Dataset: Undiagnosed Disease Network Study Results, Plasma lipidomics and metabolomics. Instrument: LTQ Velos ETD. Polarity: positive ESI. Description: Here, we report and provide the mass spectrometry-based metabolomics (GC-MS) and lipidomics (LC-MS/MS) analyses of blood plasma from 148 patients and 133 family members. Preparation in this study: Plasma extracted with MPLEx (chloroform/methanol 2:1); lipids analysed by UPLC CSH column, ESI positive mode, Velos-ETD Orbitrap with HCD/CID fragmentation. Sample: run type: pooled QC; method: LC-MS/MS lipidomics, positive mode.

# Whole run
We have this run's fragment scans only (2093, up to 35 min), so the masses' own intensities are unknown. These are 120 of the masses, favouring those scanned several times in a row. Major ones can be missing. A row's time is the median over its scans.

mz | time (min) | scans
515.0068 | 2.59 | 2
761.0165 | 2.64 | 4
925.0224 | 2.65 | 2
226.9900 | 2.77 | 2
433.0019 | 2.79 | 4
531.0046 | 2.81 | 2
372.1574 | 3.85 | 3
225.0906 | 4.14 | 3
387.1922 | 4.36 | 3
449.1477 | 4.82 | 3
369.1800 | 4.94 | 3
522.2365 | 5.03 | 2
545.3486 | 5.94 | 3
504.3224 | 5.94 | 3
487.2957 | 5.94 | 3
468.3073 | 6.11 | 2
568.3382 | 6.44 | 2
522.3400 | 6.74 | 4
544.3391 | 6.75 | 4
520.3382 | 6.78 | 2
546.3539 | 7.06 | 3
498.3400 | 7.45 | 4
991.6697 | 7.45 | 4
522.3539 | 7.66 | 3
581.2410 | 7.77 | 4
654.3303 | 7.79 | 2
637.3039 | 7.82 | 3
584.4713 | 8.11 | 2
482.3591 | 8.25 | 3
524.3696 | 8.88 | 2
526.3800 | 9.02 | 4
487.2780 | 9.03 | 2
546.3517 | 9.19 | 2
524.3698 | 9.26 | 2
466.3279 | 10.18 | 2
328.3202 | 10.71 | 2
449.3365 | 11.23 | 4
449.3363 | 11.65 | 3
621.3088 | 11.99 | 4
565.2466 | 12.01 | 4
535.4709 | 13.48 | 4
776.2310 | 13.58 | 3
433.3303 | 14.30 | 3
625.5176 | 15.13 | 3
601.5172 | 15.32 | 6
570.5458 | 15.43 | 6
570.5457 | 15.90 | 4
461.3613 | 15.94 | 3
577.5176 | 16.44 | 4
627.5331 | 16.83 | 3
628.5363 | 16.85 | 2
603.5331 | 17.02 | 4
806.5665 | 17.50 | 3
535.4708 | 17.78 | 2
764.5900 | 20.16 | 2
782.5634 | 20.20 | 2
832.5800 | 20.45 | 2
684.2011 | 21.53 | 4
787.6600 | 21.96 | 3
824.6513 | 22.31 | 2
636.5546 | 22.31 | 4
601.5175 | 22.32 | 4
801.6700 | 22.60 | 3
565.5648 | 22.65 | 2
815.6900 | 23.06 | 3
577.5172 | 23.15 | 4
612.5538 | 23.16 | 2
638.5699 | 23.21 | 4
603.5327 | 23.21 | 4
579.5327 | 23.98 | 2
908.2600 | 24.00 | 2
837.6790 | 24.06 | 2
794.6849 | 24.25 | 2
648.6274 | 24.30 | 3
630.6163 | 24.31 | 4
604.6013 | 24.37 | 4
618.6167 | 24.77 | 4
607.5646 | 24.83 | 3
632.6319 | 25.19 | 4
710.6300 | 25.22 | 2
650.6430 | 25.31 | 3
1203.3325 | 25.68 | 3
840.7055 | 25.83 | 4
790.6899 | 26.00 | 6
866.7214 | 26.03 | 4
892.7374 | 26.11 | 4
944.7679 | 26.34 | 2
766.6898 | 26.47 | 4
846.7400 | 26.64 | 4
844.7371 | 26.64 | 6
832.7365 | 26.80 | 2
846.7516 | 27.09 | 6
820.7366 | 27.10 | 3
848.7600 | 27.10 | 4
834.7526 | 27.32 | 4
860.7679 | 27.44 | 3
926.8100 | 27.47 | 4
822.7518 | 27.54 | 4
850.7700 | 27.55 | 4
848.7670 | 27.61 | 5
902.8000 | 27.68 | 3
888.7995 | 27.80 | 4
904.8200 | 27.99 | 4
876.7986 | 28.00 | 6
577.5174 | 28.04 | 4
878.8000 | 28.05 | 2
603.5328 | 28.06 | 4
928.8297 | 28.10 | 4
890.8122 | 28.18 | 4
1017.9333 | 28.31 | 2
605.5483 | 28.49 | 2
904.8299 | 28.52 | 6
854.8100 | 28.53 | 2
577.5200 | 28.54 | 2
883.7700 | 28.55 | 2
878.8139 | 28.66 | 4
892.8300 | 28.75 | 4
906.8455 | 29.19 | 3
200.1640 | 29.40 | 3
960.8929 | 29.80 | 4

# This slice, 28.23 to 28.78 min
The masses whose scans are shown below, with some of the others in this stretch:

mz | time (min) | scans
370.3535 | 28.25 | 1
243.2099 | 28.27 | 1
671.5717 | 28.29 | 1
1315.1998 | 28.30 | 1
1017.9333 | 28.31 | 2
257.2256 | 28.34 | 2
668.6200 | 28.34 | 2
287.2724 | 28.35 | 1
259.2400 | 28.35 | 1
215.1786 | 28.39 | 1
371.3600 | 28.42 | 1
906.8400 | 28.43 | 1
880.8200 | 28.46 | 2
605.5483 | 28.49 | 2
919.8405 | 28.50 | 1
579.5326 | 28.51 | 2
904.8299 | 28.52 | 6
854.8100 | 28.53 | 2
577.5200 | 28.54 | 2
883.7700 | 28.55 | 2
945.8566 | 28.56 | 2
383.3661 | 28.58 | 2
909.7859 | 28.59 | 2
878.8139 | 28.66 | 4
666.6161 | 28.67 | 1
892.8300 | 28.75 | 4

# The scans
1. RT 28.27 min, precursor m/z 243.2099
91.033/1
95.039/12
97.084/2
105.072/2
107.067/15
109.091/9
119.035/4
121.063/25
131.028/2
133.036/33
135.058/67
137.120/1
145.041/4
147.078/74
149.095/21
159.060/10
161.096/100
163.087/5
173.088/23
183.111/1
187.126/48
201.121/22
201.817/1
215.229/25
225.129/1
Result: The ion is C18H27+. This scan alone may not settle the call. Some main peaks are unassigned, so the spectrum may be mixed.

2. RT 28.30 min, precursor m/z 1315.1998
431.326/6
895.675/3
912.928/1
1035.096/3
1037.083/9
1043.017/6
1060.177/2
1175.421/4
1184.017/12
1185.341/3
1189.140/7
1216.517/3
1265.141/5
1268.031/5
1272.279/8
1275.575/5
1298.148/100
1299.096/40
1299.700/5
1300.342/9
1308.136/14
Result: The ion is C90H156NO4+. Another ion of the same compound would help confirm this. Some main peaks are unassigned, so the spectrum may be mixed.

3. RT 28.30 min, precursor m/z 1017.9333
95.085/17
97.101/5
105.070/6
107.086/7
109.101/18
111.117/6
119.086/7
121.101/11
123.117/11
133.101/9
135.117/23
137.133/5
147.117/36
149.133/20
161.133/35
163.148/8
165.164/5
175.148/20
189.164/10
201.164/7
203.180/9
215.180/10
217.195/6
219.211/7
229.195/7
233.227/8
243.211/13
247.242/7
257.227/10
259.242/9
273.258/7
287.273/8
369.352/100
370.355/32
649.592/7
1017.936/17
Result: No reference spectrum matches. Formula: undetermined. Fragments with one fitting formula: 165.164 C12H21+, 163.148 C12H19+, 161.133 C12H17+, 149.133 C11H17+, 147.117 C11H15+, 137.133 C10H17+, 135.117 C10H15+, 133.101 C10H13+, 123.117 C9H15+, 121.101 C9H13+, 119.086 C9H11+, 111.117 C8H15+, 109.101 C8H13+, 107.086 C8H11+, 105.070 C8H9+, 97.101 C7H13+, 95.085 C7H11+.

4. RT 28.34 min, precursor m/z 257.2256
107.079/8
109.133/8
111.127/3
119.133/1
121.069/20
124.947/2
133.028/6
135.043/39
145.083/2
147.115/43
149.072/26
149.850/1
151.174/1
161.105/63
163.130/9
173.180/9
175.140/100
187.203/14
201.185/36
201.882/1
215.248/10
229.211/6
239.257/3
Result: The ion is C19H29+. This scan alone may not settle the call. Some main peaks are unassigned, so the spectrum may be mixed.

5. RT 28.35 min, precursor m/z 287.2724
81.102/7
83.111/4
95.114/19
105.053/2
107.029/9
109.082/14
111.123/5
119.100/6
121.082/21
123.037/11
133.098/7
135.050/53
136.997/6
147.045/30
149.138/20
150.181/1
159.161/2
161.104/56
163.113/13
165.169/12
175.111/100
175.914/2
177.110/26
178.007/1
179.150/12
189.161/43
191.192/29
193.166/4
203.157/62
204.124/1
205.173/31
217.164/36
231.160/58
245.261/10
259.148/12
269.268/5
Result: The ion is C21H35+. This scan alone may not settle the call. Some main peaks are unassigned, so the spectrum may be mixed.

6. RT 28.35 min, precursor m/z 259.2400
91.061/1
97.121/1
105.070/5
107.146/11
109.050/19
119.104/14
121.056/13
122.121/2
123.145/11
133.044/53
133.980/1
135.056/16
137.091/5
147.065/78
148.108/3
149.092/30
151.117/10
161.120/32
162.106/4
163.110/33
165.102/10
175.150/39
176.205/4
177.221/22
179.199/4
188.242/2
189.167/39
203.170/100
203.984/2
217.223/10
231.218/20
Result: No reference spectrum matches. Formula: undetermined. Fragments with one fitting formula: 105.070 C8H9+.

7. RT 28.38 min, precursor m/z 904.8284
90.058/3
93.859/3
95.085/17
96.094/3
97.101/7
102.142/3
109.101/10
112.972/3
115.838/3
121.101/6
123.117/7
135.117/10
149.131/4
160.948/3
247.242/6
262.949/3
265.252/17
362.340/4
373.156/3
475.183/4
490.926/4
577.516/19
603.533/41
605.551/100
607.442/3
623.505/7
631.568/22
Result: [M+NH4]+ of TG 54:2, C57H106O6 (rule-based lipid annotation).
Peak assignments:
  m/z 605.551 C39H73O4+
  m/z 603.533 C39H71O4+
  m/z 265.252 C18H33O+
  m/z 247.242 C18H31+
  m/z 135.117 C10H15+
  m/z 123.117 C9H15+
  m/z 121.101 C9H13+
  m/z 109.101 C8H13+
  m/z 97.101 C7H13+
  m/z 95.085 C7H11+

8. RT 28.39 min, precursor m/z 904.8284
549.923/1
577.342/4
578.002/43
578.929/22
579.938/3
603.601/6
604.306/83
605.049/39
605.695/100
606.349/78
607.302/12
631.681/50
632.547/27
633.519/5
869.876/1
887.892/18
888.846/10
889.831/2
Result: Best ion formula, uncertain: C57H110NO6+. This scan alone may not settle the call. Some main peaks are unassigned, so the spectrum may be mixed.

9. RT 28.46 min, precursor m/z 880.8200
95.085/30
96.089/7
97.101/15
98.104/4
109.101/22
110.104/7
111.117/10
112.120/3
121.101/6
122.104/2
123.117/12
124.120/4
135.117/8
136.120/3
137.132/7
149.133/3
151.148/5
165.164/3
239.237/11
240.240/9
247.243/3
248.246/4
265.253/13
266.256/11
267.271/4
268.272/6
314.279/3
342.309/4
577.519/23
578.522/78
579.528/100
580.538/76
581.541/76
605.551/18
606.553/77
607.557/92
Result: The ion is C55H108NO6+. What was isolated is the M+2 isotope of that ion.

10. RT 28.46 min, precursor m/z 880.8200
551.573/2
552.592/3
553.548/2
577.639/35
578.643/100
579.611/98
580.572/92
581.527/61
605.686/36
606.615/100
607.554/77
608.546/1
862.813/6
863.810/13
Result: Best ion formula, uncertain: C55H108NO6+. What was isolated is the M+2 isotope of that ion.

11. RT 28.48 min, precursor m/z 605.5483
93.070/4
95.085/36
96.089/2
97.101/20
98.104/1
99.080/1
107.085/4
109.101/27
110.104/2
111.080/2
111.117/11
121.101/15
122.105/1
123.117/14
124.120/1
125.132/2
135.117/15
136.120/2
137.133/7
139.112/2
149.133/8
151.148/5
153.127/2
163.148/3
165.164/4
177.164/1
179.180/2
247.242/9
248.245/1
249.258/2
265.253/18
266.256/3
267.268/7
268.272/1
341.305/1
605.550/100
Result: The ion is C39H73O4+.
Peak assignments:
  m/z 605.550 C39H73O4+ (precursor)
  m/z 267.268 C18H35O+
  m/z 265.253 C18H33O+
  m/z 249.258 C18H33+
  m/z 247.242 C18H31+
  m/z 179.180 C13H23+
  m/z 165.164 C12H21+
  m/z 163.148 C12H19+
  m/z 153.127 C10H17O+
  m/z 151.148 C11H19+
  m/z 149.133 C11H17+
  m/z 139.112 C9H15O+
  m/z 137.133 C10H17+
  m/z 135.117 C10H15+
  m/z 125.132 C9H17+
  m/z 123.117 C9H15+
  m/z 121.101 C9H13+
  m/z 111.117 C8H15+
  m/z 111.080 C7H11O+
  m/z 109.101 C8H13+
  m/z 107.085 C8H11+
  m/z 97.101 C7H13+
  m/z 95.085 C7H11+
  m/z 93.070 C7H9+

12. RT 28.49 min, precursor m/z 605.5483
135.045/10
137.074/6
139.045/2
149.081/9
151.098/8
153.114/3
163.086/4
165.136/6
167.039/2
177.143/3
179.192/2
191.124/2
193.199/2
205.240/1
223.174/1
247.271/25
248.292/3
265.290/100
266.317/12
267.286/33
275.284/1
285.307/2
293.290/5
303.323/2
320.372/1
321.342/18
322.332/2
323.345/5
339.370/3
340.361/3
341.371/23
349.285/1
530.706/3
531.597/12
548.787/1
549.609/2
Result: Best ion formula, uncertain: C39H73O4+.

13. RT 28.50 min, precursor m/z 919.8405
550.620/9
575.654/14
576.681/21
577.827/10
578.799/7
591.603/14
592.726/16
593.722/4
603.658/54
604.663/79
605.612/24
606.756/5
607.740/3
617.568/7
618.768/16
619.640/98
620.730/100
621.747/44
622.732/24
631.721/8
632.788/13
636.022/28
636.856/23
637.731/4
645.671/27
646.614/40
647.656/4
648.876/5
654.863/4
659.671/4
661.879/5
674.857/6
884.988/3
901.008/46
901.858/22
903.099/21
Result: Best ion formula, uncertain: C57H111N2O6+. Another ion of the same compound would help confirm this.

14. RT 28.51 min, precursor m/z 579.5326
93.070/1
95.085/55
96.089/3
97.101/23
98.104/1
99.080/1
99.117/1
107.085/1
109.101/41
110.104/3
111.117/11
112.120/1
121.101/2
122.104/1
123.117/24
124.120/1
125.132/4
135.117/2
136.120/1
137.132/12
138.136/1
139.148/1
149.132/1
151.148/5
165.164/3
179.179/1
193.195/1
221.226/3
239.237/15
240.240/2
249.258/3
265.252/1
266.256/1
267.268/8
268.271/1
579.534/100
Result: Best ion formula, uncertain: C37H71O4+.
Peak assignments:
  m/z 579.534 C37H71O4+ (precursor)
  m/z 267.268 C18H35O+
  m/z 249.258 C18H33+
  m/z 239.237 C16H31O+
  m/z 221.226 C16H29+
  m/z 165.164 C12H21+
  m/z 151.148 C11H19+
  m/z 137.132 C10H17+
  m/z 125.132 C9H17+
  m/z 123.117 C9H15+
  m/z 111.117 C8H15+
  m/z 109.101 C8H13+
  m/z 97.101 C7H13+
  m/z 95.085 C7H11+

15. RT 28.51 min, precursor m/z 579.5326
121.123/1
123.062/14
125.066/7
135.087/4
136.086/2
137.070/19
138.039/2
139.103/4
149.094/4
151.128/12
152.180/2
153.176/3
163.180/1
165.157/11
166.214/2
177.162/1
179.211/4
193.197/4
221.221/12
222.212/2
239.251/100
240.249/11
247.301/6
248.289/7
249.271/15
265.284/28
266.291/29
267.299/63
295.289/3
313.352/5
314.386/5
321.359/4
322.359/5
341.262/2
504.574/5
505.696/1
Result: The ion is C37H71O4+. This scan alone may not settle the call.

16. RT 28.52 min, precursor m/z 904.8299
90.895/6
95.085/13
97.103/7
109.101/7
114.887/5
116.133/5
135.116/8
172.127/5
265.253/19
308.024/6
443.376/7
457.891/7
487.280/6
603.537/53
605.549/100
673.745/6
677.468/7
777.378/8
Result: Level 3: TG 54:2 | C57H106O6 | [M+NH4]+.
Peak assignments:
  m/z 605.549 C39H73O4+
  m/z 265.253 C18H33O+
  m/z 135.116 C10H15+
  m/z 109.101 C8H13+
  m/z 95.085 C7H11+

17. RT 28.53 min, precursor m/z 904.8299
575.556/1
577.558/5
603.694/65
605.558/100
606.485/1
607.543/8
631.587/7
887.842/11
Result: Best ion formula, uncertain: C57H110NO6+.

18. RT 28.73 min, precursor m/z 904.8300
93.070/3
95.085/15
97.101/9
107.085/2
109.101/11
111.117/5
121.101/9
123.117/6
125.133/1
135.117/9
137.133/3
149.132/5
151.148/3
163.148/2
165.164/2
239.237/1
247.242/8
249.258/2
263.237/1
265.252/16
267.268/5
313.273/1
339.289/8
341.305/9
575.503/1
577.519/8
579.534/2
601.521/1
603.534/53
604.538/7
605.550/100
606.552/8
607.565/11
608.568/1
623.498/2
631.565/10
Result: [M+NH4]+ of TG 54:2, C57H106O6 (rule-based lipid annotation).
Peak assignments:
  m/z 631.565 C41H75O4+
  m/z 607.565 C39H75O4+
  m/z 605.550 C39H73O4+
  m/z 603.534 C39H71O4+
  m/z 577.519 C37H69O4+
  m/z 341.305 C21H41O3+
  m/z 339.289 C21H39O3+
  m/z 267.268 C18H35O+
  m/z 265.252 C18H33O+
  m/z 247.242 C18H31+
  m/z 149.132 C11H17+
  m/z 135.117 C10H15+
  m/z 123.117 C9H15+
  m/z 121.101 C9H13+
  m/z 111.117 C8H15+
  m/z 109.101 C8H13+
  m/z 97.101 C7H13+
  m/z 95.085 C7H11+

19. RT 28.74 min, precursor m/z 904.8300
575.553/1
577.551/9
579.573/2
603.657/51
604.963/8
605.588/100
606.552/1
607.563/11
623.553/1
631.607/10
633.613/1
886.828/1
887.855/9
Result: Likely formula C57H106O6 ([M+NH4]+, ion C57H110NO6+). Likely class: Glycerolipids. This scan alone may not settle the call.
Peak assignments:
  m/z 605.588 C40H77O3+

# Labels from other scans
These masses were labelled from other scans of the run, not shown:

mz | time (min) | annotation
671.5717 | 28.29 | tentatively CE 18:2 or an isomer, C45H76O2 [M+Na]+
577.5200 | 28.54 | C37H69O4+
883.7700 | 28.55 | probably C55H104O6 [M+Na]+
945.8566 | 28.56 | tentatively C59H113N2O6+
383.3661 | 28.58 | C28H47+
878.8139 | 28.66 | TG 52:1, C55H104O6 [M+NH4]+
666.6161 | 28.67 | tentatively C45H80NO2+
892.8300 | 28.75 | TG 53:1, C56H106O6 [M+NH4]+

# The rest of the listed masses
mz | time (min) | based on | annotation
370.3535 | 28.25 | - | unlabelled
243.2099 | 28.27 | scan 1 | probably C18H27+ (the spectrum may be mixed)
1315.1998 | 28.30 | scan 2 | probably C90H156NO4+ (the spectrum may be mixed)
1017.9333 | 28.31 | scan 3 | unlabelled
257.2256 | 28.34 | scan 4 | probably C19H29+ (the spectrum may be mixed)
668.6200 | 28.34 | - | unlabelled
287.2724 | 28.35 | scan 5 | probably C21H35+ (the spectrum may be mixed)
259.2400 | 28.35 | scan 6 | unlabelled
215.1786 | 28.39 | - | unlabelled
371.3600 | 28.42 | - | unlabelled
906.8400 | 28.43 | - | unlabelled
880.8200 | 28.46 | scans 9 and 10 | perhaps an isotope peak of C55H108NO6+
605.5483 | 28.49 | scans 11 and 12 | C39H73O4+
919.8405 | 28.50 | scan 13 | tentatively C57H111N2O6+
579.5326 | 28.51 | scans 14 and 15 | tentatively C37H71O4+
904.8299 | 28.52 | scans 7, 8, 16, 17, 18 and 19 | TG 54:2, C57H106O6 [M+NH4]+
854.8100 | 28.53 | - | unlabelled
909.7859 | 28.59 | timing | probably [M+Na]+ of the molecule that gives 904.8299 (TG 54:2)

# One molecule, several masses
- At 28.52 min, 2 masses probably come from one molecule, TG 54:2 (C57H106O6): 904.8299 [M+NH4]+ and 909.7859 [M+Na]+.